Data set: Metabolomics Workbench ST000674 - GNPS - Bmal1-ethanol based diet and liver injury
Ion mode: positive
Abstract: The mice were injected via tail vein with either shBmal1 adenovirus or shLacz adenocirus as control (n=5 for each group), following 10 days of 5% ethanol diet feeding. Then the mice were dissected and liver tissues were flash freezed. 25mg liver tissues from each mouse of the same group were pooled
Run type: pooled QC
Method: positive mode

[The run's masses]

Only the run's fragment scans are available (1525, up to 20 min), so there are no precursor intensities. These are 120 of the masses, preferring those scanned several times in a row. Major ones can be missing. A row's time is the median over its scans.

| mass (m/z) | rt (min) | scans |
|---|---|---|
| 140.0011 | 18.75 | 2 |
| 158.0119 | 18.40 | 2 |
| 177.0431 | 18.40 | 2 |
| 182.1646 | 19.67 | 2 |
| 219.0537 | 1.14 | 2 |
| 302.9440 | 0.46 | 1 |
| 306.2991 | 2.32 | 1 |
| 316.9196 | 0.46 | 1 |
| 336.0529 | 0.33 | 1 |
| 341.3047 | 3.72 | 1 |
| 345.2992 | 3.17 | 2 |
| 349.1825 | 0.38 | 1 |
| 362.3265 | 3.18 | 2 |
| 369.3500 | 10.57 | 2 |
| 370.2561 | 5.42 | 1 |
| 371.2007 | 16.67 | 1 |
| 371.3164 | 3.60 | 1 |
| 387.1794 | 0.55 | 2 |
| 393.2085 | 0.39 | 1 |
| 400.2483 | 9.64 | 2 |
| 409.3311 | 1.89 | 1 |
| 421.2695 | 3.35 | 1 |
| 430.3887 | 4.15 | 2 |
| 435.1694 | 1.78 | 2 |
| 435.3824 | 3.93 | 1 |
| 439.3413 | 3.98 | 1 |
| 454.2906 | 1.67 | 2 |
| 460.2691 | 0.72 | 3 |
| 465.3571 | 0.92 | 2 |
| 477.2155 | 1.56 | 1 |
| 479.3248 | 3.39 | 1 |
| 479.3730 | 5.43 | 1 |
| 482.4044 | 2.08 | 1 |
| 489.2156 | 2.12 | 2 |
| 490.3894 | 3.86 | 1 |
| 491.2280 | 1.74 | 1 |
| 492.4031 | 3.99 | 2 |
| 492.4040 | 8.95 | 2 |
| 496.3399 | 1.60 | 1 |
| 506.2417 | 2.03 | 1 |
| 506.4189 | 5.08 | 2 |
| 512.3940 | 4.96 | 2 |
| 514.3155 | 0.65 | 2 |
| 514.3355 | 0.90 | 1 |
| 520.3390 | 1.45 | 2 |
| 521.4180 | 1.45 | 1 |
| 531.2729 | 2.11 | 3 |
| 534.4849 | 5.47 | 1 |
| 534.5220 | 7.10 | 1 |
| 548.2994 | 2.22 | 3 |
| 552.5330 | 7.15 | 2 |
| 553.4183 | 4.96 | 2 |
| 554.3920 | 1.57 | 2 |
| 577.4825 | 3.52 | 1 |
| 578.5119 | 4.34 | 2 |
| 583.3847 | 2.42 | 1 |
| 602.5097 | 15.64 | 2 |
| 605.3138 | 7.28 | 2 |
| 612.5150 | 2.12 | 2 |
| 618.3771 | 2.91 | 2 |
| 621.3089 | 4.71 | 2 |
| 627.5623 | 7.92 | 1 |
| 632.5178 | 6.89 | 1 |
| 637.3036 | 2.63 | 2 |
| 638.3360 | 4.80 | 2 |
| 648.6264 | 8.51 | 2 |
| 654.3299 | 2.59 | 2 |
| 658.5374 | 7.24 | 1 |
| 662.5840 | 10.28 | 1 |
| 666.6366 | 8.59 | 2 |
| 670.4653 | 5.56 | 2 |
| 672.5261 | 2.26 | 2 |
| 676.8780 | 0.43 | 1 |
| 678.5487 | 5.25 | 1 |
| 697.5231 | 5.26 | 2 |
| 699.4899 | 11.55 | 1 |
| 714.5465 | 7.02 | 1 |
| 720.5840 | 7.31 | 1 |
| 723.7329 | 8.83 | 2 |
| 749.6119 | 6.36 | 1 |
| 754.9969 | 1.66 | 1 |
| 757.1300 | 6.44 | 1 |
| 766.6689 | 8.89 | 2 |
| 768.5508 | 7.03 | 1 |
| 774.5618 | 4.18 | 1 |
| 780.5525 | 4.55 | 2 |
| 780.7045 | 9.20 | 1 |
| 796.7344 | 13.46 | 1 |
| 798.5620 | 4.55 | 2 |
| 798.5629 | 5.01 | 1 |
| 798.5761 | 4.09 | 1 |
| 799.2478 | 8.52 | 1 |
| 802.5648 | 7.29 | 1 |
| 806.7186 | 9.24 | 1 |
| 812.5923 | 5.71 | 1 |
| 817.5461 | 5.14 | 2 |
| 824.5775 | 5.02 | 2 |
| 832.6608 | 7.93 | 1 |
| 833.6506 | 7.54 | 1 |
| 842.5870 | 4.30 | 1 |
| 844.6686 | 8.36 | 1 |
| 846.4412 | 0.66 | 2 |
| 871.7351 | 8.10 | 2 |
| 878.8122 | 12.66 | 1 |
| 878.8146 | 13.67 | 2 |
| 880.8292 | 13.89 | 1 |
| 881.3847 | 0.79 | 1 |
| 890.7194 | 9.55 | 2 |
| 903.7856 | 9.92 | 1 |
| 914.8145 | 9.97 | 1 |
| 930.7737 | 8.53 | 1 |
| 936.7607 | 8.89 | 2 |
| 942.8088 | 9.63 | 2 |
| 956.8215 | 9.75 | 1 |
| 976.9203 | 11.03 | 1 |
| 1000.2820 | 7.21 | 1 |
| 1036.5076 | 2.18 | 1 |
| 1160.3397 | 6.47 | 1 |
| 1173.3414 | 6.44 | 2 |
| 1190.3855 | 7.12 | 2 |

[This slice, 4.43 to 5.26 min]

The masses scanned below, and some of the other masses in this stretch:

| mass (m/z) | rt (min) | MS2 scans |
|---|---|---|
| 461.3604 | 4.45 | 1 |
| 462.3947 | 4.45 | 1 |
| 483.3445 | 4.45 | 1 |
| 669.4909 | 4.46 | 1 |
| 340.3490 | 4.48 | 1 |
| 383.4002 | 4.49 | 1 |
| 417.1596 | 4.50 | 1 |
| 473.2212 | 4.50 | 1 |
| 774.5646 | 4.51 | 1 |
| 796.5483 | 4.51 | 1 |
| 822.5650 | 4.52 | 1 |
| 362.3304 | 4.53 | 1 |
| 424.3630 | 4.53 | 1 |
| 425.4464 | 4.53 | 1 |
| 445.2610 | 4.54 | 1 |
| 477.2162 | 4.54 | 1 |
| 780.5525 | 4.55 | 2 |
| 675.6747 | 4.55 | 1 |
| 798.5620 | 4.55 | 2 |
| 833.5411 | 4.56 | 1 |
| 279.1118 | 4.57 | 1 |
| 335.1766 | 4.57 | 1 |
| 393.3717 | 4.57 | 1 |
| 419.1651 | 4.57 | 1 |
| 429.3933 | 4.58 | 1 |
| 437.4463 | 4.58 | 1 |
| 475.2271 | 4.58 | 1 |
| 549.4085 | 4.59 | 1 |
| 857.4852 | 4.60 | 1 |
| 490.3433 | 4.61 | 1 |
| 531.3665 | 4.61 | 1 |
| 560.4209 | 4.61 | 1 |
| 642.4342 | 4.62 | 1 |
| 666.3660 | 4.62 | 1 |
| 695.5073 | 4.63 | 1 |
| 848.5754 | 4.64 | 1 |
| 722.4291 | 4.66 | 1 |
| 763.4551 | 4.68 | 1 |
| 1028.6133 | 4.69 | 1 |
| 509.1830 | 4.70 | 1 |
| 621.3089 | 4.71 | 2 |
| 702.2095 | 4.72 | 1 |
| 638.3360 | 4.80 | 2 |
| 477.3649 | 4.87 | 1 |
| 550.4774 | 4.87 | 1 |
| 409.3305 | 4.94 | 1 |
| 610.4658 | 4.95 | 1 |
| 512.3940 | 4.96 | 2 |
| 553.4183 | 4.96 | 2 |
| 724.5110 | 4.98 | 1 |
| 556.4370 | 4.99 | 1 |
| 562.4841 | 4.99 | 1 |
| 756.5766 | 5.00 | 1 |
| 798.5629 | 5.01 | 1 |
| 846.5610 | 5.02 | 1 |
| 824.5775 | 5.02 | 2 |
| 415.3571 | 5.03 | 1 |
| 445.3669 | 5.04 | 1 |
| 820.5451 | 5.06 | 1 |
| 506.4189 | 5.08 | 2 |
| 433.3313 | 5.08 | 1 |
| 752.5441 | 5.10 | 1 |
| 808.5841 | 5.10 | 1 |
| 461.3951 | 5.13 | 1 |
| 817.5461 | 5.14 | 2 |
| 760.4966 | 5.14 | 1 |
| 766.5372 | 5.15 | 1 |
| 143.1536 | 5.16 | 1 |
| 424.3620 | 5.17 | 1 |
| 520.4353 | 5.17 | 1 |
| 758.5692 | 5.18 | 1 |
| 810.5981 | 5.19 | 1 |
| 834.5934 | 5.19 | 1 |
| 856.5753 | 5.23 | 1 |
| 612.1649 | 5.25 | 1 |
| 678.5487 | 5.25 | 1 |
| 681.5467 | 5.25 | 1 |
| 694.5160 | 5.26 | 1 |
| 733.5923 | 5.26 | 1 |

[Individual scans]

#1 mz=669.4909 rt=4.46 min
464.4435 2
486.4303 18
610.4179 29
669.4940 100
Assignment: C35H71N2NaO6P+; most likely C35H71N2O6P as [M+Na]+. No structure assigned. Confidence 0.84. Likely class: Sphingolipids.
Peak assignments: 669.4940 = C35H71N2NaO6P+ (precursor); 610.4179 = C32H62NNaO6P+ loss of C3H9N

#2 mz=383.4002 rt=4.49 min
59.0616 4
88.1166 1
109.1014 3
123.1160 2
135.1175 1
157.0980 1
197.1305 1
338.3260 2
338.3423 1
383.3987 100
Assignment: Neutral losses: C2H7N to 338.3423. Small ions: 135.1175 C10H15+, 109.1014 C8H13+.

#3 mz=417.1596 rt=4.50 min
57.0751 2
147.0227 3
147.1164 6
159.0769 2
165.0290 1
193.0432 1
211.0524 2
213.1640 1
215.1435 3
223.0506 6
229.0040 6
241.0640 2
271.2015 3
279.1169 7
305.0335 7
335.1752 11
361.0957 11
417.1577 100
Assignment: Tentatively CC(C)(C)c1ccc(OP2OCC3(COP(O)OC3)CO2)c(C(C)(C)C)c1 (C19H30O6P2, [M+H]+). A better scan would help confirm this. Confidence 0.51.
Peak assignments: 417.1577 = C19H31O6P2+ (precursor); 361.0957 = C15H23O6P2+ loss of C4H8; 335.1752 = C19H28O3P+ loss of H3O3P; 305.0335 = C11H15O6P2+ loss of C8H16; 215.1435 = C15H19O+; 213.1640 = C16H21+; 211.0524 = C10H12O3P+; 147.1164 = C11H15+
Possible structures for C19H30O6P2 [M+H]+ (probability): CC(C)(C)c1ccc(OP2OCC3(COP(O)OC3)CO2)c(C(C)(C)C)c1 (51%); something else (49%)

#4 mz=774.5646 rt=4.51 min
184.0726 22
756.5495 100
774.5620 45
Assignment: Likely the lipid PC 34:2;O (C42H80NO9P, [M+H]+). Confidence 0.75.
Peak assignments: 774.5620 = C42H81NO9P+ (precursor); 756.5495 = C42H79NO8P+ loss of H2O; 184.0726 = C5H15NO4P+

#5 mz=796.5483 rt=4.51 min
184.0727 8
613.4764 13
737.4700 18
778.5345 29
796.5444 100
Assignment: Comes out with scan 4, and the two masses fit one molecule, C42H80NO9P, as [M+H]+ there and [M+Na]+ here. A weak lead: PC 34:2;O, C42H80NO9P, [M+Na]+. Another ion of the same compound would help confirm this. Confidence 0.67.
Peak assignments: 796.5444 = C42H80NNaO9P+ (precursor); 778.5345 = C42H78NNaO8P+ loss of H2O; 737.4700 = C39H71NaO9P+ loss of C3H9N

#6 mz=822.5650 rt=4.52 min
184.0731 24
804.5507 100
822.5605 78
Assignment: Likely the lipid PC 38:6;O (C46H80NO9P, [M+H]+). Confidence 0.83.
Peak assignments: 822.5605 = C46H81NO9P+ (precursor); 804.5507 = C46H79NO8P+ loss of H2O; 184.0731 = C5H15NO4P+

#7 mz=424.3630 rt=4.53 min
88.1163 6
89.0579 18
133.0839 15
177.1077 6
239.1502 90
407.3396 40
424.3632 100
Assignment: [M+NH4]+ of C22H46O6: Laureth-5, CCCCCCCCCCCCOCCOCCOCCOCCOCCO, or an isomer much like it. Confidence 0.95. Likely class: Organooxygen compounds.
Peak assignments: 424.3632 = C22H50NO6+ (precursor); 407.3396 = C22H47O6+ loss of NH3; 239.1502 = C10H23O6+ loss of C12H27N
Possible structures for C22H46O6 [M+NH4]+ (probability): Laureth-5, CCCCCCCCCCCCOCCOCCOCCOCCOCCO (39%); CCCCCCCCCCC(C)OCCOCCOCCOCCOCCO (4%); something else (57%)

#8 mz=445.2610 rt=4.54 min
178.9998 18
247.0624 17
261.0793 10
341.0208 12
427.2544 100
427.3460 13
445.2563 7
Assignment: Neutral losses: H2O to 427.2544. Formula candidates: C23H41O6S+, score 0.31.

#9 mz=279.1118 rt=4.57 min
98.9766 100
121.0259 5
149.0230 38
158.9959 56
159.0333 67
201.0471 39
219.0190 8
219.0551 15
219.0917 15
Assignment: Likely metal adduct ion. Confidence 0.79.

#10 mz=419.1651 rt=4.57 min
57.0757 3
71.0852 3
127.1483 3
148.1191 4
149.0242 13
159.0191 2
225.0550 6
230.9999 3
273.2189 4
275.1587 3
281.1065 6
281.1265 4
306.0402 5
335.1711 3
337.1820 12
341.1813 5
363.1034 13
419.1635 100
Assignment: Neutral losses: C4H8 to 363.1034. Small ions: 127.1483 C9H19+, 71.0852 C5H11+.

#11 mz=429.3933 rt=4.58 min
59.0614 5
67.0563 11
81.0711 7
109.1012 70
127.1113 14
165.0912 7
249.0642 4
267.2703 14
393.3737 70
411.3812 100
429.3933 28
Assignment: C26H53O4+; most likely C26H52O4 as [M+H]+. No structure assigned. Confidence 1.00. Likely class: Fatty Acyls.
Peak assignments: 429.3933 = C26H53O4+ (precursor); 411.3812 = C26H51O3+ loss of H2O; 393.3737 = C26H49O2+ loss of 2 H2O; 267.2703 = C18H35O+ loss of C8H18O3; 127.1113 = C8H15O+; 109.1012 = C8H13+

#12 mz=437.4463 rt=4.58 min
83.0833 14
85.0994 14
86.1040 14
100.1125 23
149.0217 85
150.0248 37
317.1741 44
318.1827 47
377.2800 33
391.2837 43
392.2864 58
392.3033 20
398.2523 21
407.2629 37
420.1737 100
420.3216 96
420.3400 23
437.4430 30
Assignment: Best ion formula, uncertain: C28H57N2O+. A better scan would help confirm this. Much of the strong signal is not assigned to this ion.

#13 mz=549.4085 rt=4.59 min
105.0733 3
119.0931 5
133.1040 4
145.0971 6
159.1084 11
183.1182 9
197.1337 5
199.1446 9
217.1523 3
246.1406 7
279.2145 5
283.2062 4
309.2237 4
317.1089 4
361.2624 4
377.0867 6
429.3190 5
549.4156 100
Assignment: Small ions: 145.0971 C6H13N2O2+.

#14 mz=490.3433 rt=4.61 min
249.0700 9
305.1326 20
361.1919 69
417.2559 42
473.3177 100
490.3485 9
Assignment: Best ion formula, uncertain: C29H49NO3P+. Confidence 0.78. Likely class: Benzene and substituted derivatives.
Peak assignments: 490.3485 = C29H49NO3P+ (precursor); 473.3177 = C29H46O3P+ loss of NH3; 417.2559 = C25H38O3P+ loss of C4H11N; 361.1919 = C21H30O3P+ loss of C8H19N

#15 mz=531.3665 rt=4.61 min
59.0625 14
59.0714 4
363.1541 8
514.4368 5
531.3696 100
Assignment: Best ion formula, uncertain: C31H52N2O3P+. Another ion of the same compound would help confirm this.

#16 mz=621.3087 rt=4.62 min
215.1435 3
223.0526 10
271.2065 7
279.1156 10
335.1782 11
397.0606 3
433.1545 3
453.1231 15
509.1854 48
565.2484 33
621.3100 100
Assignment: C33H51O7P2+; most likely C33H50O7P2 as [M+H]+. No structure assigned. Confidence 0.95. Likely class: Benzene and substituted derivatives.
Peak assignments: 621.3100 = C33H51O7P2+ (precursor); 565.2484 = C29H43O7P2+ loss of C4H8; 509.1854 = C25H35O7P2+ loss of C8H16; 453.1231 = C21H27O7P2+ loss of C12H24; 433.1545 = C19H31O7P2+ loss of C14H20; 397.0606 = C17H19O7P2+; 271.2065 = C19H27O+; 223.0526 = C11H12O3P+; 215.1435 = C15H19O+

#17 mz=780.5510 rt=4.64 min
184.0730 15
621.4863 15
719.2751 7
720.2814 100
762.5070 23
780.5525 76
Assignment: Composition C44H79NO8P+; not identified further. Much of the strong signal is not assigned to this ion.

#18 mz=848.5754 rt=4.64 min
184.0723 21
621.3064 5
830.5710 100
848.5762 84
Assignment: Likely the lipid PC 40:7;O (C48H82NO9P, [M+H]+). Confidence 0.85.
Peak assignments: 848.5762 = C48H83NO9P+ (precursor); 830.5710 = C48H81NO8P+ loss of H2O; 184.0723 = C5H15NO4P+

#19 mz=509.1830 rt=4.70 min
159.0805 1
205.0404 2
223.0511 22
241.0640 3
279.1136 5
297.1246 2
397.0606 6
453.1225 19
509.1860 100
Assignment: Likely metal adduct ion. Confidence 0.66.

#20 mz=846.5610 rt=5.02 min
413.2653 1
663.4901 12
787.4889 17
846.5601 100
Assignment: C46H82NNaO9P+; most likely C46H82NO9P as [M+Na]+. No structure assigned. Confidence 0.82. Likely class: Glycerophospholipids.
Peak assignments: 846.5601 = C46H82NNaO9P+ (precursor); 787.4889 = C43H73NaO9P+ loss of C3H9N

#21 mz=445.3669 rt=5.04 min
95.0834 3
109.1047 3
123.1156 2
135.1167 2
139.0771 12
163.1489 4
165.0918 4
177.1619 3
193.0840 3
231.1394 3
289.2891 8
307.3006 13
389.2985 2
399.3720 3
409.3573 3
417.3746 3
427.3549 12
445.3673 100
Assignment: Composition C29H49O3+; not identified further. Confidence 0.98.
Peak assignments: 445.3673 = C29H49O3+ (precursor); 427.3549 = C29H47O2+ loss of H2O; 417.3746 = C28H49O2+ loss of CO; 307.3006 = C21H39O+ loss of C8H10O2; 289.2891 = C21H37+ loss of C8H12O3; 231.1394 = C15H19O2+; 165.0918 = C10H13O2+; 163.1489 = C12H19+; 135.1167 = C10H15+

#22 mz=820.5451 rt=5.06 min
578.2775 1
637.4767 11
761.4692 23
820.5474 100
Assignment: C44H80NNaO9P+; most likely C44H80NO9P as [M+Na]+. No structure assigned. Confidence 0.90. Likely class: Glycerophospholipids.
Peak assignments: 820.5474 = C44H80NNaO9P+ (precursor); 761.4692 = C41H71NaO9P+ loss of C3H9N

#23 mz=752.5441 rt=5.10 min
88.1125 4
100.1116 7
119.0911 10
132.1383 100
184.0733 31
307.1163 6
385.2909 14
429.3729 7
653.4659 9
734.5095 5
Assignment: Small ions: 132.1383 C7H18NO+, 100.1116 C6H14N+. Formula candidates: C46H74NO7+, score 0.19.

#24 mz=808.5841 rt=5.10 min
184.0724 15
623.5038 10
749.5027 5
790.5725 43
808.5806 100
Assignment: C46H83NO8P+; most likely C46H82NO8P as [M+H]+. No structure assigned. Confidence 0.90. Likely class: Glycerophospholipids.
Peak assignments: 808.5806 = C46H83NO8P+ (precursor); 790.5725 = C46H81NO7P+ loss of H2O; 184.0724 = C5H15NO4P+

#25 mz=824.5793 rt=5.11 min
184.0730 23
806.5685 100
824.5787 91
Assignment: Elutes with scan 20, and the two masses fit one molecule, C46H82NO9P, as [M+Na]+ there and [M+H]+ here. A weak lead: PC O-38:6;O2, C46H82NO9P, [M+H]+. Confidence 0.53.
Peak assignments: 824.5787 = C46H83NO9P+ (precursor); 806.5685 = C46H81NO8P+ loss of H2O; 184.0730 = C5H15NO4P+

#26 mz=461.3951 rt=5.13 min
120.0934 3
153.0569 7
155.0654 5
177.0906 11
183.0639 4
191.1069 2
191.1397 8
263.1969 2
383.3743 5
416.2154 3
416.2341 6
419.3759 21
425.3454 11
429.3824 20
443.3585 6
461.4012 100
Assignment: Best ion formula, uncertain: C30H53O3+. Another ion of the same compound would help confirm this.

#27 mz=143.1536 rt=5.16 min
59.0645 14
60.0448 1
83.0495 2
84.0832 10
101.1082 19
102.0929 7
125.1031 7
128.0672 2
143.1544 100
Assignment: Best ion formula, uncertain: C8H19N2+. Another ion of the same compound would help confirm this.

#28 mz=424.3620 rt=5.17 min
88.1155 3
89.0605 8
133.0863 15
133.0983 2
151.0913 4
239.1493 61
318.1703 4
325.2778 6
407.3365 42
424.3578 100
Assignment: Neutral losses: NH3 to 407.3365. Small ions: 89.0605 C4H9O2+.

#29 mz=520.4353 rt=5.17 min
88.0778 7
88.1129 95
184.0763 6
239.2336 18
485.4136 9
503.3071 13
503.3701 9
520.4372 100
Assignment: Small ions: 88.1129 C5H14N+. Formula candidates: C32H58NO4+, score 0.45.

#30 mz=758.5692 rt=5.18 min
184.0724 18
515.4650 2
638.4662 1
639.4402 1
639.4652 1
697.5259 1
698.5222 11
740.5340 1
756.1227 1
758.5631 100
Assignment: PC 34:2, C42H80NO8P, [M+H]+; phosphatidylcholine by its class-specific fragments.
Peak assignments: 758.5631 = C42H81NO8P+ (precursor); 698.5222 = C40H75O7P+•; 515.4650 = C31H63O5+; 184.0724 = C5H15NO4P+

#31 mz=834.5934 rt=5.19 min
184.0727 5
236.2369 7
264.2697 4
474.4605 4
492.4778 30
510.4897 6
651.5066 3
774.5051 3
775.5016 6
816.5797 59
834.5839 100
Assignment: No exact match. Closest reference: Hex2Cer 26:1;O2 ([M+H]+ 750.4998), shifted by +84.0939 (+C6H12). Formula C44H83NO13, [M+H]+. The scaffold is a hypothesis.
Peak assignments: 816.5797 = C44H82NO12+ loss of H2O; 510.4897 = C32H64NO3+; 492.4778 = C32H62NO2+; 264.2697 = C18H34N+

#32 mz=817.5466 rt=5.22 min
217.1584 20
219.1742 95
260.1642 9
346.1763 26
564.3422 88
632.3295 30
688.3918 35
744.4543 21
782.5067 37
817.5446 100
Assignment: C48H73N4O7+; most likely C48H69N3O7 as [M+NH4]+. No structure assigned. Confidence 0.74. Likely class: Benzene and substituted derivatives.
Peak assignments: 817.5446 = C48H73N4O7+ (precursor); 782.5067 = C48H68N3O6+ loss of H2O + NH3; 744.4543 = C44H62N3O7+ loss of C4H11N; 688.3918 = C40H54N3O7+ loss of C8H19N; 632.3295 = C36H46N3O7+ loss of C12H27N; 564.3422 = C33H46N3O5+; 346.1763 = C18H24N3O4+; 260.1642 = C16H22NO2+; 219.1742 = C15H23O+; 217.1584 = C15H21O+
Possible structures for C48H69N3O7 [M+NH4]+ (probability): CC(C)(C)c1cc(Cn2c(=O)n(Cc3cc(C(C)(C)C)c(O)c(C(C)(C)C)c3)c(=O)n(C(O)c3cc(C(C)(C)C)c(O)c(C(C)(C)C)c3)c2=O)cc(C(C)(C)C)c1O (in silico) (12%); CC(C)(C)c1cc(Cn2c(=O)n(Cc3cc(C(C)(C)C)c(O)c(C(C)(C)C)c3)c(=O)n(Cc3cc(C(C)(C)C)c(O)c(C(C)(C)CO)c3)c2=O)cc(C(C)(C)C)c1O (in silico) (4%); something else (84%)

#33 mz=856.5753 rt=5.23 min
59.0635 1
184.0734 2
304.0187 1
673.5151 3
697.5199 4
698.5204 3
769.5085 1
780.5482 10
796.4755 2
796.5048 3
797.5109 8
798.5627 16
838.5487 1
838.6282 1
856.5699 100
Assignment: Elutes with scan 31, and together they fit one molecule, C44H83NO13, as [M+H]+ there and [M+Na]+ here. That would make the ion C44H83NNaO13+.

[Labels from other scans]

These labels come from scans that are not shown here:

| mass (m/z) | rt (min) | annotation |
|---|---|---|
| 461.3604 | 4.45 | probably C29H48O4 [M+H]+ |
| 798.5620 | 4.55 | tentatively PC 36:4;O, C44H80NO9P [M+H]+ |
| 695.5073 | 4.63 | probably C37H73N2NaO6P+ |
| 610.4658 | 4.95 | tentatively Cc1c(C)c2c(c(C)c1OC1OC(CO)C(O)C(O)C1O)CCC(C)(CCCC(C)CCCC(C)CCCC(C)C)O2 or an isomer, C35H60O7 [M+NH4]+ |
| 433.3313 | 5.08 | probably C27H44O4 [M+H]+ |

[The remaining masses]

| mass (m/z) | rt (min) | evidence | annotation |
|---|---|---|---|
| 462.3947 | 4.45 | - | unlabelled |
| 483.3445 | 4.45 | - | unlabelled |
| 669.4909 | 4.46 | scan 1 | probably C35H71N2O6P [M+Na]+ |
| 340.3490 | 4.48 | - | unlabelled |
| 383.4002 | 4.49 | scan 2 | unlabelled |
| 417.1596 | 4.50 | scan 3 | tentatively CC(C)(C)c1ccc(OP2OCC3(COP(O)OC3)CO2)c(C(C)(C)C)c1, C19H30O6P2 [M+H]+, usually a lab contaminant |
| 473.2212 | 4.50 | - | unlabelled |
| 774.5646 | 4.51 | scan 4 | likely PC 34:2;O, C42H80NO9P [M+H]+ |
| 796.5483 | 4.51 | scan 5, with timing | probably [M+Na]+ of the molecule that gives 774.5646 (likely PC 34:2;O) |
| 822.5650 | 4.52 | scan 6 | likely PC 38:6;O, C46H80NO9P [M+H]+ |
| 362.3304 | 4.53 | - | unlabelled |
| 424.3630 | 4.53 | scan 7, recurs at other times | Laureth-5 or an isomer, C22H46O6 [M+NH4]+, usually a lab contaminant (perhaps background, or a peak's tail) |
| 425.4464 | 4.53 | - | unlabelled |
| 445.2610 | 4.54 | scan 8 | unlabelled |
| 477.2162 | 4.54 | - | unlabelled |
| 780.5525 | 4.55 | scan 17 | probably C44H79NO8P+ (the spectrum may be mixed) |
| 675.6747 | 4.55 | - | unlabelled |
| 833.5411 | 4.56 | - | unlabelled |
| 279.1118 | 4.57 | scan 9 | probably a metal adduct ion |
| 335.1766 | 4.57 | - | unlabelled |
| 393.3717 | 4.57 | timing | probably [M+H-2H2O]+ of the molecule that gives 429.3933 (C26H52O4) |
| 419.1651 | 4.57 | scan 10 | unlabelled |
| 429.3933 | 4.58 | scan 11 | probably C26H52O4 [M+H]+ |
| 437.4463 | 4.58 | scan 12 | tentatively C28H57N2O+ (the spectrum may be mixed) |
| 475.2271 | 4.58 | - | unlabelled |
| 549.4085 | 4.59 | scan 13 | unlabelled |
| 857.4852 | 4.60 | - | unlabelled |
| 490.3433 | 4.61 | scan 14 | tentatively C29H49NO3P+ |
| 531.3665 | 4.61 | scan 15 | tentatively C31H52N2O3P+ |
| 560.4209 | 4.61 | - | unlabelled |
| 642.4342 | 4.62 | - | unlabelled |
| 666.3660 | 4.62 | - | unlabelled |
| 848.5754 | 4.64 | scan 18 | likely PC 40:7;O, C48H82NO9P [M+H]+ |
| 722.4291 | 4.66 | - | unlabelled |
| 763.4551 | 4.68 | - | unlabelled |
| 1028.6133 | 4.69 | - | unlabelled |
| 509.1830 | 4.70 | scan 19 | probably a metal adduct ion |
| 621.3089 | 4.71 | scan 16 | probably C33H50O7P2 [M+H]+ |
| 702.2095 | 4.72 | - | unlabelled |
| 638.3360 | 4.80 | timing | probably [M+NH4]+ of the molecule that gives 621.3089 (C33H50O7P2) |
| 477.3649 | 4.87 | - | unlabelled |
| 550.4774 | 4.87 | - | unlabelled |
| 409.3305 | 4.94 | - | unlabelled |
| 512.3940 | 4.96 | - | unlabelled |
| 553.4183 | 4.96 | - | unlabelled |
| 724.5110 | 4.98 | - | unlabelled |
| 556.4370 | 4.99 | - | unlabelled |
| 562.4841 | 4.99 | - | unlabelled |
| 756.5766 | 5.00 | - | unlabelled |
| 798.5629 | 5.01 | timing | probably [M+H]+ of the molecule that gives 820.5451 (C44H80NO9P) |
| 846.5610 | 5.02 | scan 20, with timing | probably [M+Na]+ of the molecule that gives 824.5775 (tentatively PC O-38:6;O2) |
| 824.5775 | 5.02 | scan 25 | tentatively PC O-38:6;O2, C46H82NO9P [M+H]+ |
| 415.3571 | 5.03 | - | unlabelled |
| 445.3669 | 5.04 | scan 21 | C29H49O3+ |
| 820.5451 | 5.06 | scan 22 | probably C44H80NO9P [M+Na]+ |
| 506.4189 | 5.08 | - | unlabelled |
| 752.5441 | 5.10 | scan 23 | unlabelled |
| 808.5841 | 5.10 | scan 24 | probably C46H82NO8P [M+H]+ |
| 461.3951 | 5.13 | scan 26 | tentatively C30H53O3+ |
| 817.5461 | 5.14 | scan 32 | probably C48H69N3O7 [M+NH4]+ |
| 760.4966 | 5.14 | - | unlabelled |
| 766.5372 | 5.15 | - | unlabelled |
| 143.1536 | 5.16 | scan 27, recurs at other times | tentatively C8H19N2+ (perhaps background, or a peak's tail) |
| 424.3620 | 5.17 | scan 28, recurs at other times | unlabelled (perhaps background, or a peak's tail) |
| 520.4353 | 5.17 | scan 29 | unlabelled |
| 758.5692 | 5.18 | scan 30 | PC 34:2, C42H80NO8P [M+H]+ |
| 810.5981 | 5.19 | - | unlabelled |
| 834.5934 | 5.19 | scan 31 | probably C44H83NO13 [M+H]+ |
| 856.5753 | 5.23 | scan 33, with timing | probably [M+Na]+ of the molecule that gives 834.5934 (C44H83NO13) |
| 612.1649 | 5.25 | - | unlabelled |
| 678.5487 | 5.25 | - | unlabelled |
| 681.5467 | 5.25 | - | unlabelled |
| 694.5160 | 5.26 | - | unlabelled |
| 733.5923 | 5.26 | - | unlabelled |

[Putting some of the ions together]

- At 4.51 min, 2 masses probably come from one molecule, likely PC 34:2;O (C42H80NO9P): 774.5646 [M+H]+ and 796.5483 [M+Na]+.
- At 4.58 min, 2 masses probably come from one molecule, C26H52O4: 429.3933 [M+H]+ and 393.3717 [M+H-2H2O]+.
- At 4.71 min, 2 masses probably come from one molecule, C33H50O7P2: 621.3089 [M+H]+ and 638.3360 [M+NH4]+.
- At 5.02 min, 2 masses probably come from one molecule, tentatively PC O-38:6;O2 (C46H82NO9P): 824.5775 [M+H]+ and 846.5610 [M+Na]+.
- At 5.06 min, 2 masses probably come from one molecule, C44H80NO9P: 820.5451 [M+Na]+ and 798.5629 [M+H]+.
- At 5.19 min, 2 masses probably come from one molecule, C44H83NO13: 834.5934 [M+H]+ and 856.5753 [M+Na]+.